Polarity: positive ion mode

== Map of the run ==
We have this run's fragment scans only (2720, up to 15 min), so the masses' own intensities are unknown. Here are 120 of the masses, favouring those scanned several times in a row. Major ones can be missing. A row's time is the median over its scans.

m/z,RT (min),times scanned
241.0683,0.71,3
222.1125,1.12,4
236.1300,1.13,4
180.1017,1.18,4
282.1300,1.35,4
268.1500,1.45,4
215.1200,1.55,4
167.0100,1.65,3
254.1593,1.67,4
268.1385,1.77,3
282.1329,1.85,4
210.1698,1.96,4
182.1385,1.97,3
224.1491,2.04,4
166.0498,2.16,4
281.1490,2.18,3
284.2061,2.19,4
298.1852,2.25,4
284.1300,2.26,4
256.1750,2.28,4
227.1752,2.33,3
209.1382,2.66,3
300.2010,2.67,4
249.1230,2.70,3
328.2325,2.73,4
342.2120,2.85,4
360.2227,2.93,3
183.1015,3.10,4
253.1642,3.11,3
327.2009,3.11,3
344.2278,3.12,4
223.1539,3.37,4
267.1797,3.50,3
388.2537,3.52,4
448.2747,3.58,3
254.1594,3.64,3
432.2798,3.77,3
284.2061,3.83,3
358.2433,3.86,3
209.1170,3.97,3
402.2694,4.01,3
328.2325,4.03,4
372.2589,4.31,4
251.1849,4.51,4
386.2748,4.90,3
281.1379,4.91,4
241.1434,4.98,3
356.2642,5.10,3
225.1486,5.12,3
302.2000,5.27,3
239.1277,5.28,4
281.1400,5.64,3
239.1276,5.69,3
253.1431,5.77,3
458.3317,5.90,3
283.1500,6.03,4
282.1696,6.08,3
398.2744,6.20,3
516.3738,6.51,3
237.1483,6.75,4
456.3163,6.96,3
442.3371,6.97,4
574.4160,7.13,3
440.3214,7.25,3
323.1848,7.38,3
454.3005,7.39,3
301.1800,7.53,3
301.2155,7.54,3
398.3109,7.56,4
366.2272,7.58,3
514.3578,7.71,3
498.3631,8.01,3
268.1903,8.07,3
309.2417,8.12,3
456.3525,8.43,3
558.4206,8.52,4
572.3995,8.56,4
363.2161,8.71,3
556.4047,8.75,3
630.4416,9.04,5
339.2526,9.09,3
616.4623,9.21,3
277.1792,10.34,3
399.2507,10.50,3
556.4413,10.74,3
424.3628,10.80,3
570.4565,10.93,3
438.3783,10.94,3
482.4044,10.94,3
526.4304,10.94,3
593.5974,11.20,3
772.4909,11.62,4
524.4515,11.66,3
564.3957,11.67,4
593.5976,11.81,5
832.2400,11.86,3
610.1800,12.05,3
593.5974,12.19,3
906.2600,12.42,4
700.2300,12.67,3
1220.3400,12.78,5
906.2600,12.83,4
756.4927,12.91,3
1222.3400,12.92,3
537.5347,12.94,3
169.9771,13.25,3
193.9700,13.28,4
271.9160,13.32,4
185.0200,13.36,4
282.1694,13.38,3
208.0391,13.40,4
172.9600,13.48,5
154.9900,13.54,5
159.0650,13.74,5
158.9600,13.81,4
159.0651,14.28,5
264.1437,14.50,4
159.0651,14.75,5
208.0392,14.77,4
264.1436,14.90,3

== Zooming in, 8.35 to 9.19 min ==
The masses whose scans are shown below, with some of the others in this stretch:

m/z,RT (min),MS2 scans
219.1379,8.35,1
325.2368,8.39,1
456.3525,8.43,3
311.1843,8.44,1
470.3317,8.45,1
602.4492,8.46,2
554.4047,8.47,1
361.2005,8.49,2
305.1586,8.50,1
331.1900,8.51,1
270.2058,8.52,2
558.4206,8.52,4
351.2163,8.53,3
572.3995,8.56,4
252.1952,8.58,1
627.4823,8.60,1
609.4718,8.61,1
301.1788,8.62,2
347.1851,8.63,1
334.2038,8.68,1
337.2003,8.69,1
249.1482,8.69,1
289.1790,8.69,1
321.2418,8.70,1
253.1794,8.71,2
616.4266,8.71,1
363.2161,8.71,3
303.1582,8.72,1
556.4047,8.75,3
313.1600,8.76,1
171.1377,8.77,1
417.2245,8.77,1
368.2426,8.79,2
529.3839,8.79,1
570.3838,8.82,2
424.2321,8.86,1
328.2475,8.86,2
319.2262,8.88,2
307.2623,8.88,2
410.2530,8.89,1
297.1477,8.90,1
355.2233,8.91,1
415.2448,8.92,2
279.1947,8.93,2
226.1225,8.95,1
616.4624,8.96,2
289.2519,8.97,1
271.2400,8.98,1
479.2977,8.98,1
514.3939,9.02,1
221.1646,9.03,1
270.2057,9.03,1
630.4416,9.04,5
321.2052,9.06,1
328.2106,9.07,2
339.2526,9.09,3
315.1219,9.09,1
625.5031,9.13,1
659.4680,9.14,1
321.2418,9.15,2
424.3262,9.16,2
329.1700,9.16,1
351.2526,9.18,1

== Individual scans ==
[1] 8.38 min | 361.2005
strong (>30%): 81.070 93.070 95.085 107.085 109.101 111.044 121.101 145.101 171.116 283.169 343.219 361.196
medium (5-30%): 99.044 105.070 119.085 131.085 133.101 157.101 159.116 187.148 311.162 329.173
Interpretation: Composition C21H29O5+; not identified further. Confidence 1.00.
Peak assignments:
m/z 361.196 precursor
m/z 329.173 C20H25O4+ (CH4O lost)
m/z 283.169 C19H23O2+ (C2H6O3 lost)
m/z 187.148 C14H19+ (C7H10O5 lost)
m/z 171.116 C13H15+ (C8H14O5 lost)
m/z 157.101 C12H13+
m/z 131.085 C10H11+
m/z 119.085 C9H11+
m/z 111.044 C6H7O2+
m/z 109.101 C8H13+
m/z 107.085 C8H11+
m/z 105.070 C8H9+
m/z 99.044 C5H7O2+
m/z 95.085 C7H11+
m/z 93.070 C7H9+
m/z 81.070 C6H9+

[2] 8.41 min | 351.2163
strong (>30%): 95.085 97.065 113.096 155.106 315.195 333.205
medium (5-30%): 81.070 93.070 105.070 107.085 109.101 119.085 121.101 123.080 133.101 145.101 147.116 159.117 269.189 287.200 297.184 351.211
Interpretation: Likely formula C20H30O5 ([M+H]+, ion C20H31O5+). Confidence 0.76.
Peak assignments:
m/z 333.205 C20H29O4+ (H2O lost)
m/z 315.195 C20H27O3+ (2 H2O lost)
m/z 297.184 C20H25O2+ (3 H2O lost)
m/z 287.200 C19H27O2+ (CH2O2 + H2O lost)
m/z 269.189 C19H25O+
m/z 155.106 C9H15O2+ (C11H16O3 lost)
m/z 147.116 C11H15+
m/z 123.080 C8H11O+
m/z 119.085 C9H11+
m/z 113.096 C7H13O+
m/z 109.101 C8H13+
m/z 107.085 C8H11+
m/z 105.070 C8H9+
m/z 97.065 C6H9O+
m/z 95.085 C7H11+
m/z 93.070 C7H9+
m/z 81.070 C6H9+

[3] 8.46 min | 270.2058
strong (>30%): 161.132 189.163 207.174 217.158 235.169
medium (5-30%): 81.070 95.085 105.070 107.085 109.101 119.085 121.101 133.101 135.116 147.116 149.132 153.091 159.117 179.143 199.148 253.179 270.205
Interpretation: Likely formula C15H24O3 ([M+NH4]+, ion C15H28NO3+). Confidence 0.99.
Peak assignments:
m/z 270.205 precursor
m/z 253.179 C15H25O3+ (NH3 lost)
m/z 235.169 C15H23O2+ (H2O + NH3 lost)
m/z 217.158 C15H21O+ (2 H2O + NH3 lost)
m/z 207.174 C14H23O+ (CH5NO2 lost)
m/z 199.148 C15H19+
m/z 189.163 C14H21+
m/z 179.143 C12H19O+ (C3H9NO2 lost)
m/z 161.132 C12H17+
m/z 153.091 C9H13O2+ (C6H15NO lost)
m/z 149.132 C11H17+ (C4H11NO3 lost)
m/z 147.116 C11H15+
m/z 135.116 C10H15+ (C5H13NO3 lost)
m/z 119.085 C9H11+
m/z 109.101 C8H13+ (C7H15NO3 lost)
m/z 107.085 C8H11+ (C7H17NO3 lost)
m/z 105.070 C8H9+
m/z 95.085 C7H11+ (C8H17NO3 lost)
m/z 81.070 C6H9+ (C9H19NO3 lost)

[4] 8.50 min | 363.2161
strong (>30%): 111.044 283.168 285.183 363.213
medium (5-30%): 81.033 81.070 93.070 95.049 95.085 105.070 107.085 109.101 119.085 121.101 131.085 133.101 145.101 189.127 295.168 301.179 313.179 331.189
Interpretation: Likely formula C21H30O5 ([M+H]+, ion C21H31O5+). Confidence 0.92.
Peak assignments:
m/z 363.213 precursor
m/z 331.189 C20H27O4+ (CH4O lost)
m/z 313.179 C20H25O3+
m/z 301.179 C19H25O3+ (C2H6O2 lost)
m/z 295.168 C20H23O2+
m/z 285.183 C19H25O2+ (C2H6O3 lost)
m/z 283.168 C19H23O2+
m/z 189.127 C13H17O+ (C8H14O4 lost)
m/z 131.085 C10H11+
m/z 119.085 C9H11+
m/z 111.044 C6H7O2+
m/z 109.101 C8H13+
m/z 107.085 C8H11+
m/z 105.070 C8H9+
m/z 95.085 C7H11+
m/z 95.049 C6H7O+
m/z 93.070 C7H9+
m/z 81.070 C6H9+
m/z 81.033 C5H5O+
Possible structures for C21H30O5 [M+H]+ (probability):
COC1C=C(CCC2(C)C(C)CCC3(C)C(C(=O)O)=CCCC32)C(=O)O1 (0.10)
not listed (0.90)

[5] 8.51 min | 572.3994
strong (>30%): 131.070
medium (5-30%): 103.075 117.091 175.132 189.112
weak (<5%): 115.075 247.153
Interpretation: Likely formula C27H54O11 ([M+NH4]+, ion C27H58NO11+). Confidence 0.99. Likely class: Organooxygen compounds.
Peak assignments:
m/z 189.112 C9H17O4+
m/z 175.132 C9H19O3+
m/z 131.070 C6H11O3+
m/z 117.091 C6H13O2+
m/z 103.075 C5H11O2+
Possible structures for C27H54O11 [M+NH4]+ (probability):
CC(O)COC(C)COC(C)COC(C)COC(C)COC(C)COC(C)COC(C)COC(C)C(=O)O (in silico) (0.21)
CC(O)COC(C)COC(C)COC(C)C(=O)OC(C)COC(C)COC(C)COC(C)COC(C)CO (0.06)
CC(O)COC(C)COC(C)COC(C)COC(C)COC(C)COC(C)COC(C)COCCC(=O)O (0.04)
not listed (0.69)

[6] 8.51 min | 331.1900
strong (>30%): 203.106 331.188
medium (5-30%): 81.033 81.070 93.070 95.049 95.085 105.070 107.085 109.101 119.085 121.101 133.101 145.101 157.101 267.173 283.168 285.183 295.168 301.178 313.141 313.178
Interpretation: Composition C20H27O4+; not identified further. Confidence 0.99.
Peak assignments:
m/z 331.188 precursor
m/z 313.178 C20H25O3+ (H2O lost)
m/z 301.178 C19H25O3+ (CH2O lost)
m/z 283.168 C19H23O2+ (CH4O2 lost)
m/z 267.173 C19H23O+ (CH2O2 + H2O lost)
m/z 203.106 C13H15O2+ (C7H12O2 lost)
m/z 157.101 C12H13+ (C8H14O4 lost)
m/z 119.085 C9H11+
m/z 109.101 C8H13+
m/z 107.085 C8H11+
m/z 105.070 C8H9+
m/z 95.085 C7H11+
m/z 95.049 C6H7O+
m/z 93.070 C7H9+
m/z 81.070 C6H9+
m/z 81.033 C5H5O+

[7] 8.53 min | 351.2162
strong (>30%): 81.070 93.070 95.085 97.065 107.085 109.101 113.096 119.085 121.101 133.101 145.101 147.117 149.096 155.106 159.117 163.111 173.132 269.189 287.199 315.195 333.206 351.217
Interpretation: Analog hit: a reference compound | CC1CCC2(CO)C(C(=O)O)=CCCC2C1(C)CCC(CO)CCO | [M+H-H2O]+ | delta +13.9793 | +O -H2. 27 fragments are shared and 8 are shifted. That gives C20H31O5+. Treat the relationship as a lead only.
Peak assignments:
m/z 351.217 precursor
m/z 315.195 C20H27O3+ (2 H2O lost)
m/z 287.199 C19H27O2+ (CH2O2 + H2O lost)
m/z 269.189 C19H25O+
m/z 173.132 C13H17+ (C7H14O5 lost)
m/z 163.111 C11H15O+ (C9H16O4 lost)
m/z 149.096 C10H13O+
m/z 147.117 C11H15+
m/z 119.085 C9H11+
m/z 109.101 C8H13+
m/z 107.085 C8H11+
m/z 97.065 C6H9O+
m/z 95.085 C7H11+
m/z 93.070 C7H9+
m/z 81.070 C6H9+

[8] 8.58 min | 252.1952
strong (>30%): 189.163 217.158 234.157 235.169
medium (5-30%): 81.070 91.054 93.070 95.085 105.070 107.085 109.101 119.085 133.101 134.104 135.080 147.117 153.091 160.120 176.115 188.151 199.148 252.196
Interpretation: Likely formula C15H22O2 ([M+NH4]+, ion C15H26NO2+). Confidence 0.96.
Peak assignments:
m/z 252.196 precursor
m/z 235.169 C15H23O2+ (NH3 lost)
m/z 217.158 C15H21O+ (H2O + NH3 lost)
m/z 199.148 C15H19+ (2 H2O + NH3 lost)
m/z 189.163 C14H21+ (CH5NO2 lost)
m/z 153.091 C9H13O2+ (C6H13N lost)
m/z 147.117 C11H15+ (C4H11NO2 lost)
m/z 135.080 C9H11O+ (C6H15NO lost)
m/z 119.085 C9H11+ (C6H15NO2 lost)
m/z 109.101 C8H13+ (C7H13NO2 lost)
m/z 107.085 C8H11+ (C7H15NO2 lost)
m/z 105.070 C8H9+ (C7H17NO2 lost)
m/z 95.085 C7H11+ (C8H15NO2 lost)
m/z 93.070 C7H9+ (C8H17NO2 lost)
m/z 91.054 C7H7+ (C8H19NO2 lost)
m/z 81.070 C6H9+ (C9H17NO2 lost)

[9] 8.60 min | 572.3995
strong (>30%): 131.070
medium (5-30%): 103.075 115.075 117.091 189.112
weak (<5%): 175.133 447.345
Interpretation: Likely formula C27H54O11 ([M+NH4]+, ion C27H58NO11+). Confidence 0.99.
Peak assignments:
m/z 189.112 C9H17O4+
m/z 175.133 C9H19O3+
m/z 131.070 C6H11O3+
m/z 117.091 C6H13O2+
m/z 115.075 C6H11O2+
m/z 103.075 C5H11O2+
Possible structures for C27H54O11 [M+NH4]+ (probability):
CC(O)COC(C)COC(C)COC(C)COC(C)COC(C)COC(C)COC(C)COC(C)C(=O)O (in silico) (0.21)
CC(O)COC(C)COC(C)COC(C)C(=O)OC(C)COC(C)COC(C)COC(C)COC(C)CO (0.06)
CC(O)COC(C)COC(C)COC(C)COC(C)COC(C)COC(C)COC(C)COCCC(=O)O (0.04)
not listed (0.69)

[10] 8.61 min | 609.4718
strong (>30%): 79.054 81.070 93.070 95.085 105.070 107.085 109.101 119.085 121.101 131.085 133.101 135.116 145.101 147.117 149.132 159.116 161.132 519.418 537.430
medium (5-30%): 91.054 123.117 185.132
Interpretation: Tentative composition C36H65O7+. Confidence 0.55.
Peak assignments:
m/z 537.430 C36H57O3+
m/z 519.418 C36H55O2+
m/z 185.132 C14H17+
m/z 161.132 C12H17+
m/z 149.132 C11H17+
m/z 147.117 C11H15+
m/z 135.116 C10H15+
m/z 131.085 C10H11+
m/z 123.117 C9H15+
m/z 119.085 C9H11+
m/z 109.101 C8H13+
m/z 107.085 C8H11+
m/z 105.070 C8H9+
m/z 95.085 C7H11+
m/z 93.070 C7H9+
m/z 91.054 C7H7+
m/z 81.070 C6H9+
m/z 79.054 C6H7+

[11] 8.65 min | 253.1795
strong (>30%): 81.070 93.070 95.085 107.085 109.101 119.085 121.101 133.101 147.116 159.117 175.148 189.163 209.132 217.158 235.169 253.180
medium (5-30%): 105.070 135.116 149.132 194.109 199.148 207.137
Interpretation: Composition C15H25O3+; not identified further. Confidence 1.00.
Peak assignments:
m/z 253.180 precursor
m/z 235.169 C15H23O2+ (H2O lost)
m/z 217.158 C15H21O+ (2 H2O lost)
m/z 207.137 C13H19O2+ (C2H6O lost)
m/z 199.148 C15H19+ (3 H2O lost)
m/z 189.163 C14H21+ (CH2O2 + H2O lost)
m/z 175.148 C13H19+ (C2H6O3 lost)
m/z 149.132 C11H17+ (C4H8O3 lost)
m/z 147.116 C11H15+ (C4H10O3 lost)
m/z 135.116 C10H15+ (C5H10O3 lost)
m/z 119.085 C9H11+ (C6H14O3 lost)
m/z 109.101 C8H13+ (C7H12O3 lost)
m/z 107.085 C8H11+ (C7H14O3 lost)
m/z 105.070 C8H9+ (C7H16O3 lost)
m/z 95.085 C7H11+ (C8H14O3 lost)
m/z 93.070 C7H9+ (C8H16O3 lost)
m/z 81.070 C6H9+ (C9H16O3 lost)

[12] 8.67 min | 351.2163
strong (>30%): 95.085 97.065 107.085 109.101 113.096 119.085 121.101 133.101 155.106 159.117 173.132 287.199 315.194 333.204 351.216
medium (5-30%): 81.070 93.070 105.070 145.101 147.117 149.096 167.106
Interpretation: Composition C20H31O5+; not identified further. Confidence 1.00.
Peak assignments:
m/z 351.216 precursor
m/z 333.204 C20H29O4+ (H2O lost)
m/z 315.194 C20H27O3+ (2 H2O lost)
m/z 287.199 C19H27O2+ (CH2O2 + H2O lost)
m/z 173.132 C13H17+ (C7H14O5 lost)
m/z 167.106 C10H15O2+ (C10H16O3 lost)
m/z 155.106 C9H15O2+ (C11H16O3 lost)
m/z 149.096 C10H13O+
m/z 147.117 C11H15+
m/z 119.085 C9H11+
m/z 113.096 C7H13O+
m/z 109.101 C8H13+
m/z 107.085 C8H11+
m/z 105.070 C8H9+
m/z 97.065 C6H9O+
m/z 95.085 C7H11+
m/z 93.070 C7H9+
m/z 81.070 C6H9+

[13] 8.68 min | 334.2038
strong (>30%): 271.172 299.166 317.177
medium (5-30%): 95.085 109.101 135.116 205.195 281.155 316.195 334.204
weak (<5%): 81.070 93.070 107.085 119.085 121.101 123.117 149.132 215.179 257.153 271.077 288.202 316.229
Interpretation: Tentative composition C16H32NO4S+. Confidence 0.90.
Peak assignments:
m/z 334.204 precursor
m/z 317.177 C16H29O4S+ (NH3 lost)
m/z 299.166 C16H27O3S+ (H2O + NH3 lost)
m/z 271.172 C15H27O2S+ (CH5NO2 lost)
m/z 205.195 C15H25+
m/z 149.132 C11H17+
m/z 135.116 C10H15+
m/z 123.117 C9H15+
m/z 109.101 C8H13+
m/z 107.085 C8H11+
m/z 95.085 C7H11+
m/z 81.070 C6H9+

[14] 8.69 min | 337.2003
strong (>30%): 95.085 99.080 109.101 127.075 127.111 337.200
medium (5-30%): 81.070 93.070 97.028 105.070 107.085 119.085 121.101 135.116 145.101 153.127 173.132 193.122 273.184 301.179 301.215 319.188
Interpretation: Composition C19H29O5+; not identified further. Confidence 0.94.
Peak assignments:
m/z 337.200 precursor
m/z 301.179 C19H25O3+ (2 H2O lost)
m/z 273.184 C18H25O2+ (CH2O2 + H2O lost)
m/z 193.122 C12H17O2+ (C7H12O3 lost)
m/z 173.132 C13H17+ (C6H12O5 lost)
m/z 153.127 C10H17O+ (C9H12O4 lost)
m/z 135.116 C10H15+
m/z 127.111 C8H15O+
m/z 127.075 C7H11O2+
m/z 119.085 C9H11+
m/z 109.101 C8H13+
m/z 107.085 C8H11+
m/z 105.070 C8H9+
m/z 99.080 C6H11O+
m/z 97.028 C5H5O2+
m/z 95.085 C7H11+
m/z 93.070 C7H9+
m/z 81.070 C6H9+

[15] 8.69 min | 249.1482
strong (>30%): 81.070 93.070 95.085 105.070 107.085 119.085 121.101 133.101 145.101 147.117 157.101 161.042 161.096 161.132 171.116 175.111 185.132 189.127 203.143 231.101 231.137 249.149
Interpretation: Composition C15H21O3+; not identified further. Confidence 1.00.
Peak assignments:
m/z 249.149 precursor
m/z 231.137 C15H19O2+ (H2O lost)
m/z 203.143 C14H19O+ (CH2O2 lost)
m/z 189.127 C13H17O+ (C2H4O2 lost)
m/z 185.132 C14H17+ (CH2O2 + H2O lost)
m/z 175.111 C12H15O+ (C3H6O2 lost)
m/z 171.116 C13H15+ (C2H6O3 lost)
m/z 161.132 C12H17+ (C3H4O3 lost)
m/z 161.096 C11H13O+ (C4H8O2 lost)
m/z 157.101 C12H13+ (C3H8O3 lost)
m/z 147.117 C11H15+ (C4H6O3 lost)
m/z 119.085 C9H11+ (C6H10O3 lost)
m/z 107.085 C8H11+ (C7H10O3 lost)
m/z 105.070 C8H9+ (C7H12O3 lost)
m/z 95.085 C7H11+ (C8H10O3 lost)
m/z 93.070 C7H9+ (C8H12O3 lost)
m/z 81.070 C6H9+ (C9H12O3 lost)

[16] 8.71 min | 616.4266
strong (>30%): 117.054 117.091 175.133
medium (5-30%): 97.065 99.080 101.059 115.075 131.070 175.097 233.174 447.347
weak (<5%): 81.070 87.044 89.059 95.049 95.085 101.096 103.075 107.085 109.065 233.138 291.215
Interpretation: Likely formula C29H58O12 ([M+NH4]+, ion C29H62NO12+). Confidence 0.91.
Peak assignments:
m/z 233.174 C12H25O4+
m/z 233.138 C11H21O5+
m/z 175.133 C9H19O3+
m/z 175.097 C8H15O4+
m/z 131.070 C6H11O3+
m/z 117.091 C6H13O2+
m/z 117.054 C5H9O3+
m/z 115.075 C6H11O2+
m/z 101.096 C6H13O+
m/z 101.059 C5H9O2+
m/z 99.080 C6H11O+
m/z 97.065 C6H9O+
m/z 89.059 C4H9O2+
m/z 87.044 C4H7O2+
m/z 81.070 C6H9+
Possible structures for C29H58O12 [M+NH4]+ (probability):
CC(O)COC(C)COC(C)COC(C)COC(C)COC(C)COC(C)COC(C)COC(C)COCC(=O)O (in silico) (0.09)
CC(CO)OCC(C)OCC(C)OCC(C)OCC(C)OCC(C)OCC(C)OCC(C)OCC(C)OCC(=O)O (in silico) (0.04)
not listed (0.87)

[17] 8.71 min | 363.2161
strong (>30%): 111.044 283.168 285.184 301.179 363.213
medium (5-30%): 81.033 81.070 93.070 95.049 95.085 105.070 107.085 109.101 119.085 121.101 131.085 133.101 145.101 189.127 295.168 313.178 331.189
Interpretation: Composition C21H31O5+; not identified further. Confidence 1.00.
Peak assignments:
m/z 363.213 precursor
m/z 331.189 C20H27O4+ (CH4O lost)
m/z 313.178 C20H25O3+
m/z 301.179 C19H25O3+ (C2H6O2 lost)
m/z 295.168 C20H23O2+
m/z 285.184 C19H25O2+ (C2H6O3 lost)
m/z 283.168 C19H23O2+
m/z 189.127 C13H17O+ (C8H14O4 lost)
m/z 131.085 C10H11+
m/z 119.085 C9H11+
m/z 111.044 C6H7O2+
m/z 109.101 C8H13+
m/z 107.085 C8H11+
m/z 105.070 C8H9+
m/z 95.085 C7H11+
m/z 95.049 C6H7O+
m/z 93.070 C7H9+
m/z 81.070 C6H9+
m/z 81.033 C5H5O+

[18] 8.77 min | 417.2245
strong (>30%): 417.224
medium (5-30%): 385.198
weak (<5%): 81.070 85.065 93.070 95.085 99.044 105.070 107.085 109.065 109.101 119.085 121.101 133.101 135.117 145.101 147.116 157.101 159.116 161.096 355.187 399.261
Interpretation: Likely formula C22H34O6 ([M+Na]+, ion C22H34NaO6+). Confidence 0.96.
Peak assignments:
m/z 417.224 precursor
m/z 385.198 C21H30NaO5+ (CH4O lost)
m/z 355.187 C20H28NaO4+ (C2H6O2 lost)
m/z 161.096 C11H13O+
m/z 157.101 C12H13+
m/z 147.116 C11H15+
m/z 135.117 C10H15+
m/z 119.085 C9H11+
m/z 109.101 C8H13+
m/z 109.065 C7H9O+
m/z 107.085 C8H11+
m/z 105.070 C8H9+
m/z 99.044 C5H7O2+
m/z 95.085 C7H11+
m/z 93.070 C7H9+
m/z 85.065 C5H9O+
m/z 81.070 C6H9+

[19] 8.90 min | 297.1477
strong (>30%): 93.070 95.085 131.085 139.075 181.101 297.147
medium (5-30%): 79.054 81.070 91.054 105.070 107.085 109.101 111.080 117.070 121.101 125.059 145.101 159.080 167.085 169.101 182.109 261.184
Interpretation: Tentative composition C19H21O3+. Possibly formed in the source. Confidence 0.83.
Peak assignments:
m/z 297.147 precursor
m/z 182.109 C14H14+•
m/z 181.101 C14H13+ (C5H8O3 lost)
m/z 169.101 C13H13+ (C6H8O3 lost)
m/z 167.085 C13H11+ (C6H10O3 lost)
m/z 159.080 C11H11O+ (C8H10O2 lost)
m/z 139.075 C8H11O2+ (C11H10O lost)
m/z 131.085 C10H11+ (C9H10O3 lost)
m/z 125.059 C7H9O2+ (C12H12O lost)
m/z 117.070 C9H9+ (C10H12O3 lost)
m/z 111.080 C7H11O+ (C12H10O2 lost)
m/z 109.101 C8H13+ (C11H8O3 lost)
m/z 107.085 C8H11+ (C11H10O3 lost)
m/z 105.070 C8H9+ (C11H12O3 lost)
m/z 95.085 C7H11+
m/z 93.070 C7H9+
m/z 91.054 C7H7+
m/z 81.070 C6H9+
m/z 79.054 C6H7+

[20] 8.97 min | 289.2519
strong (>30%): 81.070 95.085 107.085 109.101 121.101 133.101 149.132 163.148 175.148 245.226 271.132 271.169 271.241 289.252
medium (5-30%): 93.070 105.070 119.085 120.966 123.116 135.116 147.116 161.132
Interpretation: Composition C20H33O+; not identified further. Confidence 1.00.
Peak assignments:
m/z 289.252 precursor
m/z 271.241 C20H31+ (H2O lost)
m/z 245.226 C18H29+ (C2H4O lost)
m/z 175.148 C13H19+ (C7H14O lost)
m/z 163.148 C12H19+ (C8H14O lost)
m/z 161.132 C12H17+ (C8H16O lost)
m/z 149.132 C11H17+ (C9H16O lost)
m/z 147.116 C11H15+ (C9H18O lost)
m/z 135.116 C10H15+ (C10H18O lost)
m/z 123.116 C9H15+ (C11H18O lost)
m/z 119.085 C9H11+ (C11H22O lost)
m/z 109.101 C8H13+ (C12H20O lost)
m/z 107.085 C8H11+ (C12H22O lost)
m/z 105.070 C8H9+ (C12H24O lost)
m/z 95.085 C7H11+ (C13H22O lost)
m/z 93.070 C7H9+ (C13H24O lost)
m/z 81.070 C6H9+

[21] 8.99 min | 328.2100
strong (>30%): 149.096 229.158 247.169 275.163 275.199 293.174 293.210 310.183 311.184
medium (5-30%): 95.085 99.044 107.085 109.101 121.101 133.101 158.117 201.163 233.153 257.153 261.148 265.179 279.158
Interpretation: Composition C17H30NO5+; not identified further. Confidence 1.00.
Peak assignments:
m/z 311.184 C17H27O5+ (NH3 lost)
m/z 293.174 C17H25O4+ (H2O + NH3 lost)
m/z 279.158 C16H23O4+
m/z 275.163 C17H23O3+ (2 H2O + NH3 lost)
m/z 265.179 C16H25O3+ (CH5NO2 lost)
m/z 261.148 C16H21O3+
m/z 257.153 C17H21O2+
m/z 247.169 C16H23O2+
m/z 233.153 C15H21O2+
m/z 229.158 C16H21O+
m/z 201.163 C15H21+
m/z 158.117 C8H16NO2+ (C9H14O3 lost)
m/z 149.096 C10H13O+ (C7H17NO4 lost)
m/z 109.101 C8H13+
m/z 107.085 C8H11+
m/z 99.044 C5H7O2+
m/z 95.085 C7H11+

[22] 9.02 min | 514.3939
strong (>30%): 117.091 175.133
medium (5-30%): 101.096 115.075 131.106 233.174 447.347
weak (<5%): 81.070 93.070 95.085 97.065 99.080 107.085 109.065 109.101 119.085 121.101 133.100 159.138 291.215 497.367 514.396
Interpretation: Likely formula C25H52O9 ([M+NH4]+, ion C25H56NO9+). Confidence 0.95.
Peak assignments:
m/z 514.396 precursor
m/z 233.174 C12H25O4+
m/z 175.133 C9H19O3+
m/z 131.106 C7H15O2+
m/z 117.091 C6H13O2+
m/z 115.075 C6H11O2+
m/z 101.096 C6H13O+
m/z 99.080 C6H11O+

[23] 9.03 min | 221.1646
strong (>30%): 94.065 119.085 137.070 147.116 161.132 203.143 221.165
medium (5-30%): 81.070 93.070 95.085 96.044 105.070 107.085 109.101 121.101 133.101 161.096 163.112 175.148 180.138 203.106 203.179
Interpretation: Likely formula C13H20N2O ([M+H]+, ion C13H21N2O+). Confidence 0.97.
Peak assignments:
m/z 221.165 precursor
m/z 180.138 C11H18NO+ (C2H3N lost)
m/z 163.112 C11H15O+ (C2H6N2 lost)
m/z 161.132 C12H17+ (CH4N2O lost)
m/z 161.096 C11H13O+ (C2H8N2 lost)
m/z 147.116 C11H15+ (C2H6N2O lost)
m/z 137.070 C7H9N2O+ (C6H12 lost)
m/z 119.085 C9H11+ (C4H10N2O lost)
m/z 109.101 C8H13+ (C5H8N2O lost)
m/z 107.085 C8H11+ (C5H10N2O lost)
m/z 105.070 C8H9+ (C5H12N2O lost)
m/z 96.044 C5H6NO+ (C8H15N lost)
m/z 95.085 C7H11+ (C6H10N2O lost)
m/z 94.065 C6H8N+ (C7H13NO lost)
m/z 93.070 C7H9+ (C6H12N2O lost)
m/z 81.070 C6H9+ (C7H12N2O lost)

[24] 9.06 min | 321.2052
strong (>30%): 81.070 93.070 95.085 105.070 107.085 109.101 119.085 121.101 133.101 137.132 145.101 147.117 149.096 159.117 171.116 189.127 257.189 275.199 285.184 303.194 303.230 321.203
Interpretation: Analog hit: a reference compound | CC1CCC2(CO)C(C(=O)O)=CCCC2C1(C)CCC(CO)CCO | [M+H-2H2O]+ | delta +1.9793 | +O -CH2. (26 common, 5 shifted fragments) Ion formula C19H29O4+. The link is tentative.
Peak assignments:
m/z 321.203 precursor
m/z 303.194 C19H27O3+ (H2O lost)
m/z 285.184 C19H25O2+ (2 H2O lost)
m/z 275.199 C18H27O2+ (CH2O2 lost)
m/z 257.189 C18H25O+ (CH2O2 + H2O lost)
m/z 189.127 C13H17O+ (C6H12O3 lost)
m/z 171.116 C13H15+ (C6H14O4 lost)
m/z 149.096 C10H13O+ (C9H16O3 lost)
m/z 147.117 C11H15+ (C8H14O4 lost)
m/z 119.085 C9H11+
m/z 109.101 C8H13+
m/z 107.085 C8H11+
m/z 105.070 C8H9+
m/z 95.085 C7H11+
m/z 93.070 C7H9+
m/z 81.070 C6H9+

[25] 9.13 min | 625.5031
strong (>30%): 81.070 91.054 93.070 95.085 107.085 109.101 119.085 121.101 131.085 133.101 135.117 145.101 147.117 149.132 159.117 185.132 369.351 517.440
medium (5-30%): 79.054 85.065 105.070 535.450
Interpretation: Tentative composition C37H69O7+. Confidence 0.66.
Peak assignments:
m/z 535.450 C37H59O2+
m/z 185.132 C14H17+
m/z 149.132 C11H17+
m/z 147.117 C11H15+
m/z 135.117 C10H15+
m/z 131.085 C10H11+
m/z 119.085 C9H11+
m/z 109.101 C8H13+
m/z 107.085 C8H11+
m/z 105.070 C8H9+
m/z 95.085 C7H11+
m/z 93.070 C7H9+
m/z 91.054 C7H7+
m/z 85.065 C5H9O+
m/z 81.070 C6H9+
m/z 79.054 C6H7+

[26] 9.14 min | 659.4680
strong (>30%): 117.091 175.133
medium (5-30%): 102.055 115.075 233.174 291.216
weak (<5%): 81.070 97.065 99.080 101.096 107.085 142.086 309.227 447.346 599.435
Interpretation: Low-mass fragments fit 117.091 C6H13O2+, 115.075 C6H11O2+, 102.055 C4H8NO2+. No confident formula. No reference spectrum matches.

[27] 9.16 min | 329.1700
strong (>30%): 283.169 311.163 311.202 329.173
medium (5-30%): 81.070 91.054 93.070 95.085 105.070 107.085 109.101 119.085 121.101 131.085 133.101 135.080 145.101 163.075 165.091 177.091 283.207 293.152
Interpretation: Low-mass fragments fit 165.091 C10H13O2+, 135.080 C9H11O+, 131.085 C10H11+, 119.085 C9H11+, 109.101 C8H13+, 107.085 C8H11+, 105.070 C8H9+, 95.085 C7H11+, 93.070 C7H9+, 91.054 C7H7+, 81.070 C6H9+. Commonly read as 91.054 (benzyl or tropylium), though other structures fit. No confident formula. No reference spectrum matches.

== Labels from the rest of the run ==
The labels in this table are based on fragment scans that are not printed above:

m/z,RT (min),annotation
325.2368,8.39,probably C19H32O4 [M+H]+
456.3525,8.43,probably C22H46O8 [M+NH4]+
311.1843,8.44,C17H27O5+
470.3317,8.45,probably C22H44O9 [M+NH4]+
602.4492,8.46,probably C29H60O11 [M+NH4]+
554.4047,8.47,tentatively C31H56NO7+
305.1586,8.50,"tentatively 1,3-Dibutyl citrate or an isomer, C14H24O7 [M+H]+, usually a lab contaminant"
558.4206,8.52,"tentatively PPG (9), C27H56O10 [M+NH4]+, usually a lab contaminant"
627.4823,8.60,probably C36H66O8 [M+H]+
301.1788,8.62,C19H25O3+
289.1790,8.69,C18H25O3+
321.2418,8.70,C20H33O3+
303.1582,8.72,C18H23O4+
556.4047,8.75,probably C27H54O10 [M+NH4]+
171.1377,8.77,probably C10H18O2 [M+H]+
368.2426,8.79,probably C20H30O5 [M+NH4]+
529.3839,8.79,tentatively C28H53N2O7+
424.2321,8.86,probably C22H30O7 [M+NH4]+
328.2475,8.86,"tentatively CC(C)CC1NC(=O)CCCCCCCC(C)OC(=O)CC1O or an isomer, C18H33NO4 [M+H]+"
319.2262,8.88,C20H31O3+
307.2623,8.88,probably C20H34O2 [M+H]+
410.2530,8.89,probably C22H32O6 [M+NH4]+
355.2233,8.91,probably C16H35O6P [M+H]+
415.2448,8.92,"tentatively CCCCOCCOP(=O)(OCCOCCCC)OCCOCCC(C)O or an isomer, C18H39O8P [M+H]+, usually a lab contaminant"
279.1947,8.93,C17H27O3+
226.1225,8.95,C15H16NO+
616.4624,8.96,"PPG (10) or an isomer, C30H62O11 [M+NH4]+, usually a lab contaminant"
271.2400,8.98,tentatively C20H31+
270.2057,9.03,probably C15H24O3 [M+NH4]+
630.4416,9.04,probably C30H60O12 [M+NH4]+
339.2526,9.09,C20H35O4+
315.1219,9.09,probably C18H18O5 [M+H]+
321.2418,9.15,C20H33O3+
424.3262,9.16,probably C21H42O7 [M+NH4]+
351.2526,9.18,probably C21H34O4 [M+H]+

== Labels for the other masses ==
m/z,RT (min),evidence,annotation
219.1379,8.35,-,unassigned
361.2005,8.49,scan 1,C21H29O5+
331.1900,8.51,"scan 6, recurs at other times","C20H27O4+ (perhaps background, or a peak's tail)"
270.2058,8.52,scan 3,probably C15H24O3 [M+NH4]+
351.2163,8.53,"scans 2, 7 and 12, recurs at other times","probably C20H30O5 [M+H]+ (perhaps background, or a peak's tail)"
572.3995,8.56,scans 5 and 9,probably C27H54O11 [M+NH4]+
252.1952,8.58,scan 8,probably C15H22O2 [M+NH4]+
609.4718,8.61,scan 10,tentatively C36H65O7+
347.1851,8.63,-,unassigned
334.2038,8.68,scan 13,tentatively C16H32NO4S+
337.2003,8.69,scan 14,C19H29O5+
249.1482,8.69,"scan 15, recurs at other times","C15H21O3+ (perhaps background, or a peak's tail)"
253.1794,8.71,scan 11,C15H25O3+
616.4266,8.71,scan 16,probably C29H58O12 [M+NH4]+
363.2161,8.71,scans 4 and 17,probably C21H30O5 [M+H]+
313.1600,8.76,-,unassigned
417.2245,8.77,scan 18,probably C22H34O6 [M+Na]+
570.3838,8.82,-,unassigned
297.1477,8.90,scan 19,tentatively C19H21O3+
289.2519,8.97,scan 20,C20H33O+
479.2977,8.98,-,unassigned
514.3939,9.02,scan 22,probably C25H52O9 [M+NH4]+
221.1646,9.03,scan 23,probably C13H20N2O [M+H]+
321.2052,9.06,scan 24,C19H29O4+
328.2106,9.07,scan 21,C17H30NO5+
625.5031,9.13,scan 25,tentatively C37H69O7+
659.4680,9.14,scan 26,unassigned
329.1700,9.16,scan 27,unassigned